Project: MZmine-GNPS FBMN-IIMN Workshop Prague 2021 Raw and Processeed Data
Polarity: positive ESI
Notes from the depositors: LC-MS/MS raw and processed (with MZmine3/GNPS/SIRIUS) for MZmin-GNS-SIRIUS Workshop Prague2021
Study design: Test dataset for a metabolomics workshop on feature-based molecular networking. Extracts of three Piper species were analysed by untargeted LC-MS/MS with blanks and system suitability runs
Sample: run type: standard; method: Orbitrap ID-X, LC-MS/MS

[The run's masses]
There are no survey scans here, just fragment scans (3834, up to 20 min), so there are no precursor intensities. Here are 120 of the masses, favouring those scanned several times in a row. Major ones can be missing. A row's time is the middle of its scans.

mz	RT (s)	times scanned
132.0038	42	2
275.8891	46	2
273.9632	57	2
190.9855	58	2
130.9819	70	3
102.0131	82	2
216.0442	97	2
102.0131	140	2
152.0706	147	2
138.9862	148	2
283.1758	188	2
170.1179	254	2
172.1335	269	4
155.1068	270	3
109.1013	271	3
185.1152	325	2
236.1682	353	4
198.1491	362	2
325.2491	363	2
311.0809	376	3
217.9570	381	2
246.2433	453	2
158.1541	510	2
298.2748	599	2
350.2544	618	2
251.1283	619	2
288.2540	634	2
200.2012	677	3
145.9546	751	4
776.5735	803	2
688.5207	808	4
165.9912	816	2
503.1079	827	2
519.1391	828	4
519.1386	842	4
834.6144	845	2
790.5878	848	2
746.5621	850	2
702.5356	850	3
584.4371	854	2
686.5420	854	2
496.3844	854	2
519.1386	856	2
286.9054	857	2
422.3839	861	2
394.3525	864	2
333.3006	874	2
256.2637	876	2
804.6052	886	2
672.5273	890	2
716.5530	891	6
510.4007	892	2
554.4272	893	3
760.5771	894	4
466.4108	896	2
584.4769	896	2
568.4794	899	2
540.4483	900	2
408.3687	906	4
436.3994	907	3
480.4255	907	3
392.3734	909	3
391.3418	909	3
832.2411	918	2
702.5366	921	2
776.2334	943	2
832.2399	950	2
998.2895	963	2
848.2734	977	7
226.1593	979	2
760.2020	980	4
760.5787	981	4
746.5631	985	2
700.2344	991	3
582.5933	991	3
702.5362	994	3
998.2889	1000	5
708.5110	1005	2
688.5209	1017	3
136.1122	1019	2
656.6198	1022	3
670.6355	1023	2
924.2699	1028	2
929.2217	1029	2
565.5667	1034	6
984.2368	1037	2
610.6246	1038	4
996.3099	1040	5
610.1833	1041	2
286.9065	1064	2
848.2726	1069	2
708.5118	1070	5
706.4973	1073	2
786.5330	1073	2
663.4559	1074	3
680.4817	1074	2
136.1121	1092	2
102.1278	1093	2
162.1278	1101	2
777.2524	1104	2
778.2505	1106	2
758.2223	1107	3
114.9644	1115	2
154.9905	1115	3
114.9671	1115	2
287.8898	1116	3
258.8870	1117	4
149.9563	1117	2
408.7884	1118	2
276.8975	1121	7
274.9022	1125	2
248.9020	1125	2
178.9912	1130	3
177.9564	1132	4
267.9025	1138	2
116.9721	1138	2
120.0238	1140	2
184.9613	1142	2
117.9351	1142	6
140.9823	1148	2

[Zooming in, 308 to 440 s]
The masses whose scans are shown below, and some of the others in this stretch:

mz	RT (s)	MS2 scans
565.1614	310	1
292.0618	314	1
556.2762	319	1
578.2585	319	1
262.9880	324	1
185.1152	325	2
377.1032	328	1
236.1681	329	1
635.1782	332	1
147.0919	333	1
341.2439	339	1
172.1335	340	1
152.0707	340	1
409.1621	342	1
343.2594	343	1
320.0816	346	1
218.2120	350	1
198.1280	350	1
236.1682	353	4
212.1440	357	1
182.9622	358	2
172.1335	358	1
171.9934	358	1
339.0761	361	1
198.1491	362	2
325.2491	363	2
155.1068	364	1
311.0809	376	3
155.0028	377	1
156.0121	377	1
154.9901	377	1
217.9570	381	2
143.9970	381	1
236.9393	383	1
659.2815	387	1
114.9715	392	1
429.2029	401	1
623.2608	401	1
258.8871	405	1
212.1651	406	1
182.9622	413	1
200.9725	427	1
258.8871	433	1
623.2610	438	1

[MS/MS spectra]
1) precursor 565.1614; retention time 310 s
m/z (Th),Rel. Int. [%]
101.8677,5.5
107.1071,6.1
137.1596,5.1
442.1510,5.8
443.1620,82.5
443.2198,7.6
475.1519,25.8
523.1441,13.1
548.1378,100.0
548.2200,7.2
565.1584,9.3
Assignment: Tentative formulas, best first: C23H28F3N2O11+ 0.20.

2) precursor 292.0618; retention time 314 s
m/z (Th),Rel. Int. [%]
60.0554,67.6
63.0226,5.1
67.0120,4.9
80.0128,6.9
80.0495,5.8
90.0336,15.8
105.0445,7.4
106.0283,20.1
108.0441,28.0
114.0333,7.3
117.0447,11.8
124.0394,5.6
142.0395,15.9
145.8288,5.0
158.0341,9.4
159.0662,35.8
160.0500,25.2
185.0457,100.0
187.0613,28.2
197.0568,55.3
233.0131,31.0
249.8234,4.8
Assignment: Not annotated.

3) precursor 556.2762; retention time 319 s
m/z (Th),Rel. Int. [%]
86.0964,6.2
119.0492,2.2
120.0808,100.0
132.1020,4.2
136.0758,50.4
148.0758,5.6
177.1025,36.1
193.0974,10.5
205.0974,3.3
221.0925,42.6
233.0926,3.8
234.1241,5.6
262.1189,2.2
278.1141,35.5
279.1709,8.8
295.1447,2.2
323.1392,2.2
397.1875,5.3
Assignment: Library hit: Leu-enkephalin; C28H37N5O7; [M+H]+; CC(C)CC(NC(=O)C(Cc1ccccc1)NC(=O)CNC(=O)CNC(=O)C(N)Cc1ccc(O)cc1)C(=O)O. Stereochemistry is not determined. Class: Organic acids and derivatives / Carboxylic acids and derivatives.
Annotated peaks:
- 86.0964: C5H12N+
- 120.0808: C8H10N+
- 132.1020: C6H14NO2+
- 136.0758: C8H10NO+
- 148.0758: C9H10NO+
- 177.1025: C10H13N2O+
- 193.0974: C10H13N2O2+
- 205.0974: C11H13N2O2+
- 221.0925: C11H13N2O3+
- 233.0926: C12H13N2O3+
- 234.1241: C12H16N3O2+
- 262.1189: C13H16N3O3+
- 279.1709: C15H23N2O3+
- 295.1447: C18H19N2O2+
- 323.1392: C19H19N2O3+

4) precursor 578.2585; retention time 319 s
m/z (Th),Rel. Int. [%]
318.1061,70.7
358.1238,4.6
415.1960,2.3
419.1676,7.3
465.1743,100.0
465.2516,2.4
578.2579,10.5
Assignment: Comes out with scan 3, and the two masses fit one molecule, C28H37N5O7, as [M+H]+ there and [M+Na]+ here. [M+Na]+ of C28H37N5O7: Leu-enkephalin, CC(C)CC(NC(=O)C(Cc1ccccc1)NC(=O)CNC(=O)CNC(=O)C(N)Cc1ccc(O)cc1)C(=O)O, or an isomer much like it. (p = 0.93) Likely class: Polypeptides. This ion alone may not settle the call.

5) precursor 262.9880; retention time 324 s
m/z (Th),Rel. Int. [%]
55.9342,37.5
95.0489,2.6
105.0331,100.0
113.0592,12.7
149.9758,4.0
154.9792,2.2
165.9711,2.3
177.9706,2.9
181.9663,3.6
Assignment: Likely inorganic or metal-containing ion. (p = 0.80)

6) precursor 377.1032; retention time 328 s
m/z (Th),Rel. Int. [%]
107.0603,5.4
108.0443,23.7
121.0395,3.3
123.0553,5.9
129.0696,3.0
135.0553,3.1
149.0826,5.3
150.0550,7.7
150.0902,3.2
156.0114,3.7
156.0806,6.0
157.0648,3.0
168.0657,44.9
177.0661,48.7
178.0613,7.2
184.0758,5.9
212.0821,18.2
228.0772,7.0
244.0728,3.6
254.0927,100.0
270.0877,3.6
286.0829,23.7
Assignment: [M+H]+ of C15H16N6O4S; a weak lead is CC(=O)Nc1ccc(O)c(N=Nc2ccc(S(=O)(=O)N=C(N)N)cc2)c1 or something close to it. (p = 0.50). Likely class: Benzene and substituted derivatives.
Annotated peaks:
- 107.0603: C6H7N2+
- 108.0443: C6H6NO+
- 123.0553: C6H7N2O+
- 149.0826: C7H9N4+
- 150.0550: C8H8NO2+
- 156.0806: C11H10N+
- 168.0657: C8H10NO3+
- 177.0661: C9H9N2O2+
- 178.0613: C8H8N3O2+
- 212.0821: C12H10N3O+
- 254.0927: C14H12N3O2+
- 286.0829: C14H12N3O4+ (CH5N3S lost)
Ranked candidates for C15H16N6O4S [M+H]+:
- CC(=O)Nc1ccc(O)c(N=Nc2ccc(S(=O)(=O)N=C(N)N)cc2)c1, p=0.14
- CC(=O)Nc1cc(N=Nc2ccc(S(=O)(=O)N=C(N)N)cc2)ccc1O (in silico), p=0.03
- not listed, p=0.83

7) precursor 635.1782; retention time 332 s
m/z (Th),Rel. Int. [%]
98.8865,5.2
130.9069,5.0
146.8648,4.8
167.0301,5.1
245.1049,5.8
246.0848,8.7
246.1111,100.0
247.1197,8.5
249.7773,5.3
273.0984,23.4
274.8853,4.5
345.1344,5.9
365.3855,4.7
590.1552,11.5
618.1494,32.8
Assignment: Tentative formulas, best first: C34H27N4O9+ 0.22; C21H35N2O20+ 0.17. Losses from the precursor: NH3 to 618.1494, CH3NO to 590.1552.

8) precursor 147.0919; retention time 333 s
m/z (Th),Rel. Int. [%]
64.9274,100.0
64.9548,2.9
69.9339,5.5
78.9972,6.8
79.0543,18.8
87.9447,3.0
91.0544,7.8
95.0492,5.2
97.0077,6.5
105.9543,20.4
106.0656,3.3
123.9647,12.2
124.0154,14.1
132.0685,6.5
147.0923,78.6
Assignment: Best ion formula, uncertain: C9H11N2+. The call may need more than this one scan. Much of the strong signal is not assigned to this ion.

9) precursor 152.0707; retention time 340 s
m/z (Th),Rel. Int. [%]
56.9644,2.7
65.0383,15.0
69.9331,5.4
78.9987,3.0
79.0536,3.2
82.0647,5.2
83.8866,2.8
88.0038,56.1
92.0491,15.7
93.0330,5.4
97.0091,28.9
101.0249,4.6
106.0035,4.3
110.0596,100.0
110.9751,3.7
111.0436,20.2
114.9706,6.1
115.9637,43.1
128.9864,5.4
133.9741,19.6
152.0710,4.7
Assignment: C8H9NO2, seen as [M+H]+; assigned to Acetaminophen, CC(=O)Nc1ccc(O)cc1. (p = 0.91).
Annotated peaks:
- 65.0383: C5H5+ (C3H5NO2 lost)
- 82.0647: C5H8N+ (C3H2O2 lost)
- 92.0491: C6H6N+ (C2H4O2 lost)
- 93.0330: C6H5O+ from *c1ccc(O)cc1
- 110.0596: C6H8NO+ (C2H2O lost)
- 111.0436: C6H7O2+ (C2H3N lost)
- 152.0710: precursor
Ranked candidates for C8H9NO2 [M+H]+:
- Acetaminophen, CC(=O)Nc1ccc(O)cc1, p=0.91
- not listed, p=0.09

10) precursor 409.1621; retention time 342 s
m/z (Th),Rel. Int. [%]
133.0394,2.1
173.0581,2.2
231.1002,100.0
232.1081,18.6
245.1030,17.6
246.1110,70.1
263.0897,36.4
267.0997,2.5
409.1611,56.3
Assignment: Tentative formulas, best first: C19H25N2O8+ 0.18.

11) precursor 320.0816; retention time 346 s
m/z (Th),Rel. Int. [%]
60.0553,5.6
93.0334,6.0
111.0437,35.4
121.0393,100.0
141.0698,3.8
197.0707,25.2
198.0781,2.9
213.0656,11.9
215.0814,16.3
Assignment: No annotation.

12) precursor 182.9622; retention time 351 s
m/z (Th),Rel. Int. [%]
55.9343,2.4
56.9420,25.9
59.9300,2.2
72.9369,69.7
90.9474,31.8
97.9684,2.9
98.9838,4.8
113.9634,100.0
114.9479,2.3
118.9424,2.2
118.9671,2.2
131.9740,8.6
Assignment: Likely inorganic or metal-containing ion. (p = 0.80)

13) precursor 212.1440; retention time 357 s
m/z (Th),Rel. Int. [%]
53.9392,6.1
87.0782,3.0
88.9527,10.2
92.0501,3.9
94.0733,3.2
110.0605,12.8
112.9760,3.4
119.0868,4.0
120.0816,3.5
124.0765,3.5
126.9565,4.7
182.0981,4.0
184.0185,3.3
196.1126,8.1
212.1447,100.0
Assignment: No confident match or formula.

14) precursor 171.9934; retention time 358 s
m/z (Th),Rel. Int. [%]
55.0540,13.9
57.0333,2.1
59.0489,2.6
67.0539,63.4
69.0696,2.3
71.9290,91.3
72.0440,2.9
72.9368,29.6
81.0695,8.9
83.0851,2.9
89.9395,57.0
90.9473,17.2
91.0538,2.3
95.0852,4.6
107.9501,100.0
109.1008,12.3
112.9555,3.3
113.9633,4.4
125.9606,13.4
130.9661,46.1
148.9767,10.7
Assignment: Unassigned.

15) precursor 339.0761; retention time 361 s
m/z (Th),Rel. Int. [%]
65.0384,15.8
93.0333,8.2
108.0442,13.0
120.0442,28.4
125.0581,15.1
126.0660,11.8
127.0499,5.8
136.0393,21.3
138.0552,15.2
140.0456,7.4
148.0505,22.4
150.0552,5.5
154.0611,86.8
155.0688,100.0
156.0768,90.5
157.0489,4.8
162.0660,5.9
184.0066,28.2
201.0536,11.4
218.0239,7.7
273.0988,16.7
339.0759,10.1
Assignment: Likely formula C13H14N4O5S ([M+H]+, ion C13H15N4O5S+). (p = 1.00). Likely class: Benzene and substituted derivatives.
Annotated peaks:
- 65.0384: C5H5+
- 93.0333: C6H5O+
- 108.0442: C6H6NO+
- 120.0442: C7H6NO+
- 125.0581: C5H7N3O+•
- 126.0660: C5H8N3O+
- 127.0499: C5H7N2O2+
- 136.0393: C7H6NO2+
- 138.0552: C7H8NO2+
- 140.0456: C5H6N3O2+
- 148.0505: C7H6N3O+
- 154.0611: C6H8N3O2+
- 156.0768: C6H10N3O2+
- 157.0489: C7H9O4+
- 162.0660: C8H8N3O+
- 184.0066: C7H6NO3S+
- 273.0988: C13H13N4O3+ (H2O2S lost)
- 339.0759: precursor
Ranked candidates for C13H14N4O5S [M+H]+:
- COc1cc(NS(=O)(=O)c2ccc(NC=O)cc2)nc(OC)n1, p=0.49
- COc1cc(OC)nc(NS(=O)(=O)c2ccc(NC=O)cc2)n1 (in silico), p=0.06
- not listed, p=0.45

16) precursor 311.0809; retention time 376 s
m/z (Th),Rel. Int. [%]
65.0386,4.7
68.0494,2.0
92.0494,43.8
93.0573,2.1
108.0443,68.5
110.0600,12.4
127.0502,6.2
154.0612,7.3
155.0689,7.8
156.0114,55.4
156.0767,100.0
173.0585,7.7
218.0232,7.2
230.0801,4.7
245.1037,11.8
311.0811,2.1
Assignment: [M+H]+, C12H14N4O4S, COc1cc(NS(=O)(=O)c2ccc(N)cc2)nc(OC)n1, Sulfadimethoxine [level 2] Ambiguous: Sulfadoxine (COc1ncnc(NS(=O)(=O)c2ccc(N)cc2)c1OC) fits too. Class: Benzenoids > Benzene and substituted derivatives.
Annotated peaks:
- 65.0386: C5H5+
- 68.0494: C4H6N+
- 92.0494: C6H6N+
- 108.0443: C6H6NO+
- 110.0600: C6H8NO+
- 127.0502: C5H7N2O2+
- 154.0612: C6H8N3O2+
- 156.0114: C6H6NO2S+
- 156.0767: C6H10N3O2+
- 218.0232: C6H8N3O4S+ (C6H7N lost)
- 245.1037: C12H13N4O2+ (H2O2S lost)
- 311.0811: precursor

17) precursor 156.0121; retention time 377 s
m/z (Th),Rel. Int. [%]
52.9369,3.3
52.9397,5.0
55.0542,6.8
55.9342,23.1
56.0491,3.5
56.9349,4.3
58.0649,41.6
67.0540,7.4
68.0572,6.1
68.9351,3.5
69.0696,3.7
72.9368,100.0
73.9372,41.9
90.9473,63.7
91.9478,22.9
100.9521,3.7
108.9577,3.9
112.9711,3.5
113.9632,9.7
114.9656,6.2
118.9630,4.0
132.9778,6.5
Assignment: Likely inorganic or metal-containing ion. (p = 0.80)

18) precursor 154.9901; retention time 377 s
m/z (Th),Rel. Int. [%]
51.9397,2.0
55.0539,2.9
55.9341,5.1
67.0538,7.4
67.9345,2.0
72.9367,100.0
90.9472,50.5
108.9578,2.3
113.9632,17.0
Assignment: Likely inorganic or metal-containing ion. (p = 0.80)

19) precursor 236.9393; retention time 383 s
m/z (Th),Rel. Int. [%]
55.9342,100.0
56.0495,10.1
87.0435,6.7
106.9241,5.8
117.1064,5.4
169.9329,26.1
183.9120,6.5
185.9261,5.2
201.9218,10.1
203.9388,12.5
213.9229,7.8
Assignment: Likely inorganic or metal-containing ion. (p = 0.80)

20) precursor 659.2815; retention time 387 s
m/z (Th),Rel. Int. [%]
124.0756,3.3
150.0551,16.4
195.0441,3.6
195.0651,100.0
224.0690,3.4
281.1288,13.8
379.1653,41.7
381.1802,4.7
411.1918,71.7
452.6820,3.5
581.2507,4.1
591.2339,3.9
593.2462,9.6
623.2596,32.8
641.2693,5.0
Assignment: Tentative formulas, best first: C33H43N2O12+ 0.24. Losses from the precursor: 2 H2O to 623.2596.

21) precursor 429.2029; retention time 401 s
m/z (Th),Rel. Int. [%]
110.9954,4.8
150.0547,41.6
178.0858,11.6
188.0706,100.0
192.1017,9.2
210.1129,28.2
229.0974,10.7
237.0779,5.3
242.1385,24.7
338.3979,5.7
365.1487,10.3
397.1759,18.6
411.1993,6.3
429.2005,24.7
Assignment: Likely formula C23H28N2O6 ([M+H]+, ion C23H29N2O6+). (p = 0.97). Likely class: Indoles and derivatives.
Annotated peaks:
- 150.0547: C8H8NO2+
- 178.0858: C10H12NO2+
- 188.0706: C11H10NO2+
- 192.1017: C11H14NO2+
- 210.1129: C11H16NO3+
- 229.0974: C13H13N2O2+
- 242.1385: C12H20NO4+
- 365.1487: C21H21N2O4+
- 397.1759: C22H25N2O5+ (CH4O lost)
- 429.2005: precursor

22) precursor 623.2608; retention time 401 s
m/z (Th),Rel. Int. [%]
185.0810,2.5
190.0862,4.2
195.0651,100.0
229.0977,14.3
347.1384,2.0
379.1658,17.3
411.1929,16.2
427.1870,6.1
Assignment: Likely formula C33H38N2O10 ([M+H]+, ion C33H39N2O10+). (p = 0.96).
Annotated peaks:
- 190.0862: C11H12NO2+
- 195.0651: C10H11O4+
- 229.0977: C13H13N2O2+

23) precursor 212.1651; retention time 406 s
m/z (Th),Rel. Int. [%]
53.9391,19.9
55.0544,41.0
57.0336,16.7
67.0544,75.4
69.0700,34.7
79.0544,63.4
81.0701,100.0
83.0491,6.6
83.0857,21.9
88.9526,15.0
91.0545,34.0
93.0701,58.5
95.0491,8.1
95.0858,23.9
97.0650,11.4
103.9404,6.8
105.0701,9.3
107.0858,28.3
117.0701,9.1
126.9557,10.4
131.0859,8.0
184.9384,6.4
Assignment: Ion formula C12H22NO2+; adduct and structure open. (p = 1.00).
Annotated peaks:
- 55.0544: C4H7+
- 57.0336: C3H5O+
- 67.0544: C5H7+
- 69.0700: C5H9+
- 79.0544: C6H7+
- 81.0701: C6H9+
- 83.0491: C5H7O+
- 83.0857: C6H11+
- 91.0545: C7H7+
- 93.0701: C7H9+
- 95.0491: C6H7O+
- 95.0858: C7H11+
- 97.0650: C6H9O+
- 105.0701: C8H9+
- 107.0858: C8H11+
- 117.0701: C9H9+
- 131.0859: C10H11+
Ranked candidates:
- 12-amino-12-oxododecanoic acid, NC(=O)CCCCCCCCCCC(=O)O as [M+H-H2O]+ (in silico), p=0.06
- azacyclotridecane-2,13-dione, O=C1CCCCCCCCCCC(=O)N1 as [M+H]+, p=0.06
- not listed, p=0.88

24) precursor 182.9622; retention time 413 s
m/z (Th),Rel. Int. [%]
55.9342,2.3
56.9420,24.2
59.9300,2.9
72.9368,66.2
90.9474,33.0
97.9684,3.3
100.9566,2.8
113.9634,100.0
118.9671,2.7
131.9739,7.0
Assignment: Likely inorganic or metal-containing ion. (p = 0.80)

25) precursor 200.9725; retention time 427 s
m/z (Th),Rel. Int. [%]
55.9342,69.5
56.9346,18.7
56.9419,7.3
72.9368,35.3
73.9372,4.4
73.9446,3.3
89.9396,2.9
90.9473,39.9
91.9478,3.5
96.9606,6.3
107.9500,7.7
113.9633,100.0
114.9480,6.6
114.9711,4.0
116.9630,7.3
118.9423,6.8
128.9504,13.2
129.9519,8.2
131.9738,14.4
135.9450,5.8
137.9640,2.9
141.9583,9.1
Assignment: Likely inorganic or metal-containing ion. (p = 0.80)

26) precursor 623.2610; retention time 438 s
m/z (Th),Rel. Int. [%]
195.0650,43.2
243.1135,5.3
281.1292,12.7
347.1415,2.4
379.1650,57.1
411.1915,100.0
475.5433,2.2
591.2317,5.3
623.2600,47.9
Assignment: Likely formula C33H38N2O10 ([M+H]+, ion C33H39N2O10+). (p = 0.96). Likely class: Corynanthean-type alkaloids.
Annotated peaks:
- 195.0650: C10H11O4+
- 243.1135: C14H15N2O2+
- 281.1292: C17H17N2O2+
- 379.1650: C22H23N2O4+
- 411.1915: C23H27N2O5+
- 591.2317: C32H35N2O9+ (CH4O lost)
- 623.2600: precursor
Ranked candidates for C33H38N2O10 [M+H]+:
- COC(=O)C1C2CC3c4[nH]c5cc(OC)c(O)cc5c4C=CN3CC2CC(OC(=O)c2cc(OC)c(OC)c(OC)c2)C1OC (in silico), p=0.05
- COC(=O)C1C2CC3c4[nH]c5cc(OC)cc(O)c5c4C=CN3CC2CC(OC(=O)c2cc(OC)c(OC)c(OC)c2)C1OC (in silico), p=0.03
- COC(=O)C1C2CC3c4[nH]c5c(O)c(OC)ccc5c4C=CN3CC2CC(OC(=O)c2cc(OC)c(OC)c(OC)c2)C1OC (in silico), p=0.03
- not listed, p=0.89

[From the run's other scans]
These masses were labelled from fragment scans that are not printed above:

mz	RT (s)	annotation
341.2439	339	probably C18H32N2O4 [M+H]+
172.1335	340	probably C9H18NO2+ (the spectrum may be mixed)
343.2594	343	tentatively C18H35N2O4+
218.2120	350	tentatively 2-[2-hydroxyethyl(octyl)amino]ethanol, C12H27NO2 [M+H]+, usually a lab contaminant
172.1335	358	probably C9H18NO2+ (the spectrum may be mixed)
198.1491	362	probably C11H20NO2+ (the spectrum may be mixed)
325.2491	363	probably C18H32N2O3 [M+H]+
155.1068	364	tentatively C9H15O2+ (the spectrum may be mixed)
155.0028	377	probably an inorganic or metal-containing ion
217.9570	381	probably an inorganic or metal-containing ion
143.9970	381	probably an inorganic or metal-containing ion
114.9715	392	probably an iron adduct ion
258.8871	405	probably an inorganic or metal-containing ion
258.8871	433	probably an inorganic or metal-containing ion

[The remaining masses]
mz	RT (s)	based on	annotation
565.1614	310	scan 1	unlabelled
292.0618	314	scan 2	unlabelled
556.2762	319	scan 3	putatively Leu-enkephalin or an isomer, C28H37N5O7 [M+H]+, often an added standard
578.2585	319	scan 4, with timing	probably [M+Na]+ of the molecule that gives 556.2762 (putatively Leu-enkephalin or an isomer), often an added standard
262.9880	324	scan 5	probably an inorganic or metal-containing ion
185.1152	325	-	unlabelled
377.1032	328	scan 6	tentatively CC(=O)Nc1ccc(O)c(N=Nc2ccc(S(=O)(=O)N=C(N)N)cc2)c1 or an isomer, C15H16N6O4S [M+H]+
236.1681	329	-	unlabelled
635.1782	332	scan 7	unlabelled
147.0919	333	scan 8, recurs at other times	tentatively C9H11N2+ (the spectrum may be mixed) (perhaps background, or a peak's tail)
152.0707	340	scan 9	Acetaminophen, C8H9NO2 [M+H]+
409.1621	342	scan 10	unlabelled
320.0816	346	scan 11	unlabelled
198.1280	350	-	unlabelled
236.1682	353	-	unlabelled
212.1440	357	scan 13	unlabelled
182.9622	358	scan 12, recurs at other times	probably an inorganic or metal-containing ion (perhaps background, or a peak's tail)
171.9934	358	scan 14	unlabelled
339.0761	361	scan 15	probably C13H14N4O5S [M+H]+
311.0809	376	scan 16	putatively Sulfadimethoxine or an isomer, C12H14N4O4S [M+H]+, often an added standard
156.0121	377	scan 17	probably an inorganic or metal-containing ion
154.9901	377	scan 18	probably an inorganic or metal-containing ion
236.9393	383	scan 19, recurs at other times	probably an inorganic or metal-containing ion (perhaps background, or a peak's tail)
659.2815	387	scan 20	unlabelled
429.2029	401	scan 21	probably C23H28N2O6 [M+H]+
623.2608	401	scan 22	probably C33H38N2O10 [M+H]+
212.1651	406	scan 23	C12H22NO2+
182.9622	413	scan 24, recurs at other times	probably an inorganic or metal-containing ion (perhaps background, or a peak's tail)
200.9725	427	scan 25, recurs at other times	probably an inorganic or metal-containing ion (perhaps background, or a peak's tail)
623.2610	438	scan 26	probably C33H38N2O10 [M+H]+

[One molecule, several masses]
- At 319 s, 2 masses probably come from one molecule, putatively Leu-enkephalin or an isomer (C28H37N5O7), often an added standard: 556.2762 [M+H]+ and 578.2585 [M+Na]+.